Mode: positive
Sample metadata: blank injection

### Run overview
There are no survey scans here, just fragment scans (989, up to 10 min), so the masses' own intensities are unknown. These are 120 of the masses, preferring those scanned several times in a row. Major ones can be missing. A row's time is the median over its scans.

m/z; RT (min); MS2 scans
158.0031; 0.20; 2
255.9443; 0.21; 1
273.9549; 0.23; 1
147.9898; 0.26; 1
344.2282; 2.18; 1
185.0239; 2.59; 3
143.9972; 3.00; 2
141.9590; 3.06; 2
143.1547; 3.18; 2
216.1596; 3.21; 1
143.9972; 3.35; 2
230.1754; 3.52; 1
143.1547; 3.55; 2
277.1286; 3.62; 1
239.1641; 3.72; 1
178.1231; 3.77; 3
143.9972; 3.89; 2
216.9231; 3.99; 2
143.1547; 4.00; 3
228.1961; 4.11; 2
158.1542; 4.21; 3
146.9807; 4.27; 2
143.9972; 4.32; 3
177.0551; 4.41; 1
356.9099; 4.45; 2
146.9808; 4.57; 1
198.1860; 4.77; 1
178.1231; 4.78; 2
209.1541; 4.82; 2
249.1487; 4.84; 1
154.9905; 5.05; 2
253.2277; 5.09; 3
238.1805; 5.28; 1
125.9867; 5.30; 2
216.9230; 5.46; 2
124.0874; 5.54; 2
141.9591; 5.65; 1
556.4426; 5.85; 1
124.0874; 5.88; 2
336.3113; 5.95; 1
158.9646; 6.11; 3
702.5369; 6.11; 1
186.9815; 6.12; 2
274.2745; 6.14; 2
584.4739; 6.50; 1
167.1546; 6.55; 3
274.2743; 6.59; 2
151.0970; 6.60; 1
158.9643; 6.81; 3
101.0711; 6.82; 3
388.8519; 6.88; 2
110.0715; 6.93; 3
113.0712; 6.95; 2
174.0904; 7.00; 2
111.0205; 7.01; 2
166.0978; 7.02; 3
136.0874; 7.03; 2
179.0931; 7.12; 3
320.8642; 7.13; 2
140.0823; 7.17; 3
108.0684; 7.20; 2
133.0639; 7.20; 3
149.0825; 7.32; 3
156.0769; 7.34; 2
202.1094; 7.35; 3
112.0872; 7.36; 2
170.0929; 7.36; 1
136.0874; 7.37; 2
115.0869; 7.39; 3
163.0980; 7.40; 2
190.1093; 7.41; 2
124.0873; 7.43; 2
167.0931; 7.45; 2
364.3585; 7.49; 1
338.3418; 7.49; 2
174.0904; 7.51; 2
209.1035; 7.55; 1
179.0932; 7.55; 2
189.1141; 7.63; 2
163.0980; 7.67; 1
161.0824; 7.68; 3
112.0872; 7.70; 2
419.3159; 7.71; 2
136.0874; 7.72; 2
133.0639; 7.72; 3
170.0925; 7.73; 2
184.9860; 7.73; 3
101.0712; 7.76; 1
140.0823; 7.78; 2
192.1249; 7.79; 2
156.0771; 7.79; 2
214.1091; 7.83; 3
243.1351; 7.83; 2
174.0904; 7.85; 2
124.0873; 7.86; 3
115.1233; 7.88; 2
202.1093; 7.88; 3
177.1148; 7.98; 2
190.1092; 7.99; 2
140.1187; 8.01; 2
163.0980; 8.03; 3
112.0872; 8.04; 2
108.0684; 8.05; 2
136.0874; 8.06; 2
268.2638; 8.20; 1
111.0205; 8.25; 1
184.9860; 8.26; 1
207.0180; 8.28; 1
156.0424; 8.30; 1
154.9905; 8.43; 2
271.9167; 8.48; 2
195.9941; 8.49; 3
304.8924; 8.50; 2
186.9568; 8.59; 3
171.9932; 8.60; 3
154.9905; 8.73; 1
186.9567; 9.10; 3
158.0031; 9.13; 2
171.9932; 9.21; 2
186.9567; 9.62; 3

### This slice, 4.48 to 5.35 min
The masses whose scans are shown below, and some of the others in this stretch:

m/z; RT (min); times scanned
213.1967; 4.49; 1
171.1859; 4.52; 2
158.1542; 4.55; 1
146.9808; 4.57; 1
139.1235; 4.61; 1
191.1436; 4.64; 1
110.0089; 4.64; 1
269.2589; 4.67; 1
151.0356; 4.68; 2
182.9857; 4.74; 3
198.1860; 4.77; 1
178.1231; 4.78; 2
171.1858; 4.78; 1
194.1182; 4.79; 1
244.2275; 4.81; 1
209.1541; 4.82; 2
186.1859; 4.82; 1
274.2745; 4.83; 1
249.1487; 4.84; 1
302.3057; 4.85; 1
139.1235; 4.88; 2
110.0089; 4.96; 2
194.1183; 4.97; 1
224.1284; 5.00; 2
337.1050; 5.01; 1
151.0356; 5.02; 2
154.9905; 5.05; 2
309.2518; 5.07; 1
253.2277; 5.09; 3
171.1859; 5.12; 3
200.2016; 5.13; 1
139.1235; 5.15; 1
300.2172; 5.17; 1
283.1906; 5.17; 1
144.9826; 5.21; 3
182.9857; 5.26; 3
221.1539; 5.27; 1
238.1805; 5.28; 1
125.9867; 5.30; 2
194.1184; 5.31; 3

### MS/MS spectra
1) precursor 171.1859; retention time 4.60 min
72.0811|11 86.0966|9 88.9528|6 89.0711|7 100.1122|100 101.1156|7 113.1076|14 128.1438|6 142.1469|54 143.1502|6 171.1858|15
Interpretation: Likely formula C10H22N2 ([M+H]+, ion C10H23N2+).
Peak assignments:
- m/z 72.0811 C4H10N+ loss of C6H13N
- m/z 86.0966 C5H12N+ loss of C5H11N
- m/z 100.1122 C6H14N+ loss of C4H9N
- m/z 113.1076 C6H13N2+ loss of C4H10
- m/z 128.1438 C8H18N+ loss of C2H5N
- m/z 171.1858 precursor
Structure candidates for C10H22N2 [M+H]+, most likely first:
- 0.17 N,N,N',N'-tetraethylethene-1,2-diamine, CCN(C=CN(CC)CC)CC
- 0.83 not listed

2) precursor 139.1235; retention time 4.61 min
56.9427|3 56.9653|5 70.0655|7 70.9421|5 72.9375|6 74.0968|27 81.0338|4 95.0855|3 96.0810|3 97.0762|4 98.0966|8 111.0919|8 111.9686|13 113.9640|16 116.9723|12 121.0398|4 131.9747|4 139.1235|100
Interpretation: Ion formula probably C8H15N2+. This spectrum alone may not be enough to confirm it.

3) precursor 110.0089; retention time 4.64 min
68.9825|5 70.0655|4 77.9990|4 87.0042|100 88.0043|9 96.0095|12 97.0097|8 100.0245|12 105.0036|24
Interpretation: Probably not a sample metabolite as such: magnesium adduct ion, MgC3H4NO2+.

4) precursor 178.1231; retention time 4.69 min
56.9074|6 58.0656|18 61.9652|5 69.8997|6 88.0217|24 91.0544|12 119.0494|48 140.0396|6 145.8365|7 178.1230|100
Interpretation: Composition C11H16NO+; not identified further. A better scan would help confirm this.
Peak assignments:
- m/z 58.0656 C3H8N+
- m/z 91.0544 C7H7+ loss of C4H9NO
- m/z 119.0494 C8H7O+ loss of C3H9N
- m/z 178.1230 precursor
Structure candidates for C11H16NO [M]+, most likely first:
- 0.35 trimethyl(phenacyl)azanium, C[N+](C)(C)CC(=O)c1ccccc1
- 0.21 (2-formylphenyl)methyl-trimethylazanium, C[N+](C)(C)Cc1ccccc1C=O
- 0.06 (3-formylphenyl)methyl-trimethylazanium, C[N+](C)(C)Cc1cccc(C=O)c1
- 0.05 [(E)-2-(4-hydroxyphenyl)ethenyl]-trimethylazanium, C[N+](C)(C)C=Cc1ccc(O)cc1
- 0.03 (4-formylphenyl)methyl-trimethylazanium, C[N+](C)(C)Cc1ccc(C=O)cc1
- 0.30 not listed

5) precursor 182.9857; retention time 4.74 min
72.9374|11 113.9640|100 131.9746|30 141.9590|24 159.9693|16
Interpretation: Reads as inorganic or metal-containing ion.

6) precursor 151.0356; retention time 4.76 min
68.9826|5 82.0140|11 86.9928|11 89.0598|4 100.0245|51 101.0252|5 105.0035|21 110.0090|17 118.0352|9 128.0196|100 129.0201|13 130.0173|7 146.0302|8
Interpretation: Probably not a sample metabolite as such: magnesium adduct ion, MgC5H7N2O2+.

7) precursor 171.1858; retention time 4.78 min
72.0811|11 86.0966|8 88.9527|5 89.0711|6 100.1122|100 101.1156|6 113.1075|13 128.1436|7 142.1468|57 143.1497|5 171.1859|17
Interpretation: Likely formula C10H22N2 ([M+H]+, ion C10H23N2+).
Peak assignments:
- m/z 72.0811 C4H10N+ loss of C6H13N
- m/z 86.0966 C5H12N+ loss of C5H11N
- m/z 100.1122 C6H14N+ loss of C4H9N
- m/z 113.1075 C6H13N2+ loss of C4H10
- m/z 128.1436 C8H18N+ loss of C2H5N
- m/z 171.1859 precursor
Structure candidates for C10H22N2 [M+H]+, most likely first:
- 0.17 N,N,N',N'-tetraethylethene-1,2-diamine, CCN(C=CN(CC)CC)CC
- 0.83 not listed

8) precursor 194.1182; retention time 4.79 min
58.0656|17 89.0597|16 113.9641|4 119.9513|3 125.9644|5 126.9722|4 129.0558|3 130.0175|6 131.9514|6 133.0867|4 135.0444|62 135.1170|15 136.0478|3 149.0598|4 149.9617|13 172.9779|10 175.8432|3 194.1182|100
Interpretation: Ion formula probably C11H16NO2+.
Peak assignments:
- m/z 58.0656 C3H8N+
- m/z 135.0444 C8H7O2+ loss of C3H9N
- m/z 135.1170 C10H15+ loss of CHNO2
- m/z 149.0598 C9H9O2+ loss of C2H7N
- m/z 194.1182 precursor
Structure candidates for C11H16NO2 [M]+, most likely first:
- 0.47 (3-carboxyphenyl)methyl-trimethylazanium, C[N+](C)(C)Cc1cccc(C(=O)O)c1
- 0.05 (4-carboxyphenyl)methyl-trimethylazanium, C[N+](C)(C)Cc1ccc(C(=O)O)cc1
- 0.48 not listed

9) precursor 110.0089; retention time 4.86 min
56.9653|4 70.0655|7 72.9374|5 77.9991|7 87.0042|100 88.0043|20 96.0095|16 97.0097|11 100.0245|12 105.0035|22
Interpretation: Probably not a sample metabolite as such: magnesium adduct ion, MgC3H4NO2+.

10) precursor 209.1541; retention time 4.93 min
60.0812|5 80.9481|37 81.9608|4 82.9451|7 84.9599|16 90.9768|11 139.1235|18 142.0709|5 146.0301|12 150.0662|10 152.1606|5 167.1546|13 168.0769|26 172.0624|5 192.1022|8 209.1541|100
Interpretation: Low-mass fragments fit 167.1546 C10H19N2+, 139.1235 C8H15N2+, 60.0812 C3H10N+. No formula scored well. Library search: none.

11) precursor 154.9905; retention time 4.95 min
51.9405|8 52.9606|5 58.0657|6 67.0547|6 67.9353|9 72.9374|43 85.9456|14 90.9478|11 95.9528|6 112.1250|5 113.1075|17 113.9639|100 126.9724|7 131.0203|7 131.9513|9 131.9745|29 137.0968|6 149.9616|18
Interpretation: Reads as inorganic or metal-containing ion.

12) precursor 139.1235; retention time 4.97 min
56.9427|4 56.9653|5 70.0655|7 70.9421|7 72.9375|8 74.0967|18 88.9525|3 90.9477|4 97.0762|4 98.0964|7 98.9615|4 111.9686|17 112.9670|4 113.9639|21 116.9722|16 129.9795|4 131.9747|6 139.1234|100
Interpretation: Ion formula probably C8H15N2+. This spectrum alone may not be enough to confirm it.

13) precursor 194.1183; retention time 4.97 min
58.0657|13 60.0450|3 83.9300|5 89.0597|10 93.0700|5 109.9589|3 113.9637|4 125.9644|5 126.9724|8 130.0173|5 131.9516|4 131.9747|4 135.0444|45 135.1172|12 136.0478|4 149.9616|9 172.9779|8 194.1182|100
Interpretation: Ion formula probably C11H16NO2+.
Peak assignments:
- m/z 58.0657 C3H8N+
- m/z 60.0450 C2H6NO+
- m/z 93.0700 C7H9+
- m/z 135.0444 C8H7O2+ loss of C3H9N
- m/z 135.1172 C10H15+ loss of CHNO2
- m/z 194.1182 precursor
Structure candidates for C11H16NO2 [M]+, most likely first:
- 0.47 (3-carboxyphenyl)methyl-trimethylazanium, C[N+](C)(C)Cc1cccc(C(=O)O)c1
- 0.05 (4-carboxyphenyl)methyl-trimethylazanium, C[N+](C)(C)Cc1ccc(C(=O)O)cc1
- 0.48 not listed

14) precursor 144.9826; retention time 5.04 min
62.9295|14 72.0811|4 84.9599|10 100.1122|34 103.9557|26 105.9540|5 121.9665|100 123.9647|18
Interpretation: Reads as inorganic or metal-containing ion.

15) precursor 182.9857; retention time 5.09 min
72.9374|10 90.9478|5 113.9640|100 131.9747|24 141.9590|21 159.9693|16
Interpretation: Reads as inorganic or metal-containing ion.

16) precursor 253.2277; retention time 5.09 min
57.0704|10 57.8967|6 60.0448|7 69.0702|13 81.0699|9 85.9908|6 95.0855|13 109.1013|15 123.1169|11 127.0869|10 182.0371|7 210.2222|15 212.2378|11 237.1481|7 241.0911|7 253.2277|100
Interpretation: Ion formula probably C15H29N2O+.
Peak assignments:
- m/z 57.0704 C4H9+
- m/z 60.0448 C2H6NO+
- m/z 69.0702 C5H9+
- m/z 81.0699 C6H9+
- m/z 95.0855 C7H11+
- m/z 109.1013 C8H13+
- m/z 123.1169 C9H15+
- m/z 127.0869 C6H11N2O+
- m/z 210.2222 C14H28N+ loss of HNCO
- m/z 253.2277 precursor
Structure candidates, most likely first:
- 0.09 CC1(C)C2CCC(C2)C1(C)NC(=O)C[N+](C)(C)C as [M]+
- 0.04 2-diazopentadecan-3-one, CCCCCCCCCCCCC(=O)C(C)=[N+]=[N-] as [M+H]+
- 0.87 not listed

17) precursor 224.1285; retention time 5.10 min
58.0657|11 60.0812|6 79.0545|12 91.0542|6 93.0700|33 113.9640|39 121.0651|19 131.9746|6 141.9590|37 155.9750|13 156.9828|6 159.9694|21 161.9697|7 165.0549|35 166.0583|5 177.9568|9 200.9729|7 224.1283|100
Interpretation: Composition C12H18NO3+; not identified further.

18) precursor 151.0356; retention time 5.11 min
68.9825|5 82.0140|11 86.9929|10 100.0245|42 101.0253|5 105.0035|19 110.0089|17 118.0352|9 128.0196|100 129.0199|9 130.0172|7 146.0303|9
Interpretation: Probably not a sample metabolite as such: magnesium adduct ion, MgC5H7N2O2+.

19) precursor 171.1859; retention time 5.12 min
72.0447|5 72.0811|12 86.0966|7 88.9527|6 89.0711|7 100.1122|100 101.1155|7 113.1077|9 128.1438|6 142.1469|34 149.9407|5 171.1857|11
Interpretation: Likely formula C10H22N2 ([M+H]+, ion C10H23N2+).
Peak assignments:
- m/z 72.0811 C4H10N+ loss of C6H13N
- m/z 86.0966 C5H12N+ loss of C5H11N
- m/z 100.1122 C6H14N+ loss of C4H9N
- m/z 113.1077 C6H13N2+ loss of C4H10
- m/z 128.1438 C8H18N+ loss of C2H5N
- m/z 171.1857 precursor
Structure candidates for C10H22N2 [M+H]+, most likely first:
- 0.17 N,N,N',N'-tetraethylethene-1,2-diamine, CCN(C=CN(CC)CC)CC
- 0.83 not listed

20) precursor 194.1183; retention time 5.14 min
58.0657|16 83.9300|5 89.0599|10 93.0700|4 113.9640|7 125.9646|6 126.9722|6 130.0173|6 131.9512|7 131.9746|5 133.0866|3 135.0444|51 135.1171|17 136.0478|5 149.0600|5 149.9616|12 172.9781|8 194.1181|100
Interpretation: Likely formula C11H15NO2 ([M+H]+, ion C11H16NO2+). A better scan would help confirm this.
Peak assignments:
- m/z 58.0657 C3H8N+
- m/z 93.0700 C7H9+
- m/z 135.0444 C8H7O2+ loss of C3H9N
- m/z 135.1171 C10H15+ loss of CHNO2
- m/z 149.0600 C9H9O2+ loss of C2H7N
- m/z 194.1181 precursor

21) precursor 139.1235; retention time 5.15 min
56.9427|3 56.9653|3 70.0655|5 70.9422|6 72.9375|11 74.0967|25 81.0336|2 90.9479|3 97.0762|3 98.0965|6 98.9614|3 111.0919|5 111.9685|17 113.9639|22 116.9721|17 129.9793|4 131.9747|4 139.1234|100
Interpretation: Ion formula probably C8H15N2+. This spectrum alone may not be enough to confirm it.

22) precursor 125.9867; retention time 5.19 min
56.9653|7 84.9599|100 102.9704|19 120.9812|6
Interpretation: Probably not a sample metabolite as such: calcium adduct ion, CaC3H4NO2+.

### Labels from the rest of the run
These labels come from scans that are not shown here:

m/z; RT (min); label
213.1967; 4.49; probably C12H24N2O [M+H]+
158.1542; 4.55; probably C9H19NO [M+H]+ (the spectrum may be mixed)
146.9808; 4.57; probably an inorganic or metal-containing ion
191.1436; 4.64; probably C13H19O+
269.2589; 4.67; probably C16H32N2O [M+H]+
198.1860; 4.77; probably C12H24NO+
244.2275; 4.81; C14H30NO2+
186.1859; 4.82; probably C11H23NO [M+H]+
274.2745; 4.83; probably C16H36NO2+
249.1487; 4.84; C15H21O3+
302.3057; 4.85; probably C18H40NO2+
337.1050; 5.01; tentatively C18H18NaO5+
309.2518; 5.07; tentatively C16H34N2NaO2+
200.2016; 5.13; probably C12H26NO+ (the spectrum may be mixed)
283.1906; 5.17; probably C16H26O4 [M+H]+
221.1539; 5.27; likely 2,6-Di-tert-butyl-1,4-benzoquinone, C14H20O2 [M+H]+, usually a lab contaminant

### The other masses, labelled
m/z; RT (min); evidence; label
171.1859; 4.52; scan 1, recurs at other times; probably C10H22N2 [M+H]+ (perhaps background, or a peak's tail)
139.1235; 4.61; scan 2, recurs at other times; tentatively C8H15N2+ (perhaps background, or a peak's tail)
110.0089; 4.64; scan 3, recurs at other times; probably a magnesium adduct ion (perhaps background, or a peak's tail)
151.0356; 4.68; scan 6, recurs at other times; probably a magnesium adduct ion (perhaps background, or a peak's tail)
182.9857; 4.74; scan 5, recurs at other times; probably an inorganic or metal-containing ion (perhaps background, or a peak's tail)
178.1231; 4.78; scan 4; probably C11H16NO+
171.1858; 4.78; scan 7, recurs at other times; probably C10H22N2 [M+H]+ (perhaps background, or a peak's tail)
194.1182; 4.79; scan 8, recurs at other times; tentatively C11H16NO2+ (perhaps background, or a peak's tail)
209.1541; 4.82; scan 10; unassigned
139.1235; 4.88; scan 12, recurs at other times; tentatively C8H15N2+ (perhaps background, or a peak's tail)
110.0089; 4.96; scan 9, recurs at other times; probably a magnesium adduct ion (perhaps background, or a peak's tail)
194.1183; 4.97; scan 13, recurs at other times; tentatively C11H16NO2+ (perhaps background, or a peak's tail)
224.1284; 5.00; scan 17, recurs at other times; probably C12H18NO3+ (perhaps background, or a peak's tail)
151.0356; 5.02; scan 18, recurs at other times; probably a magnesium adduct ion (perhaps background, or a peak's tail)
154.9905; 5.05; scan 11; probably an inorganic or metal-containing ion
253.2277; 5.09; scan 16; tentatively C15H29N2O+
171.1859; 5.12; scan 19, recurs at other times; probably C10H22N2 [M+H]+ (perhaps background, or a peak's tail)
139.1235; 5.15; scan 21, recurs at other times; tentatively C8H15N2+ (perhaps background, or a peak's tail)
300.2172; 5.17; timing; probably [M+NH4]+ of the molecule that gives 283.1906 (C16H26O4)
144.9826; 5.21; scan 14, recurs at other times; probably an inorganic or metal-containing ion (perhaps background, or a peak's tail)
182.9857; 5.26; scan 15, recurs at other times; probably an inorganic or metal-containing ion (perhaps background, or a peak's tail)
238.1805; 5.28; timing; probably [M+NH4]+ of the molecule that gives 221.1539 (likely 2,6-Di-tert-butyl-1,4-benzoquinone), usually a lab contaminant
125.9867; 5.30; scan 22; probably a calcium adduct ion
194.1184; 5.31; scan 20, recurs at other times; probably C11H15NO2 [M+H]+ (perhaps background, or a peak's tail)

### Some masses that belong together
- At 5.17 min, 2 masses probably come from one molecule, C16H26O4: 283.1906 [M+H]+ and 300.2172 [M+NH4]+.
- At 5.27 min, 2 masses probably come from one molecule, likely 2,6-Di-tert-butyl-1,4-benzoquinone (C14H20O2), usually a lab contaminant: 221.1539 [M+H]+ and 238.1805 [M+NH4]+.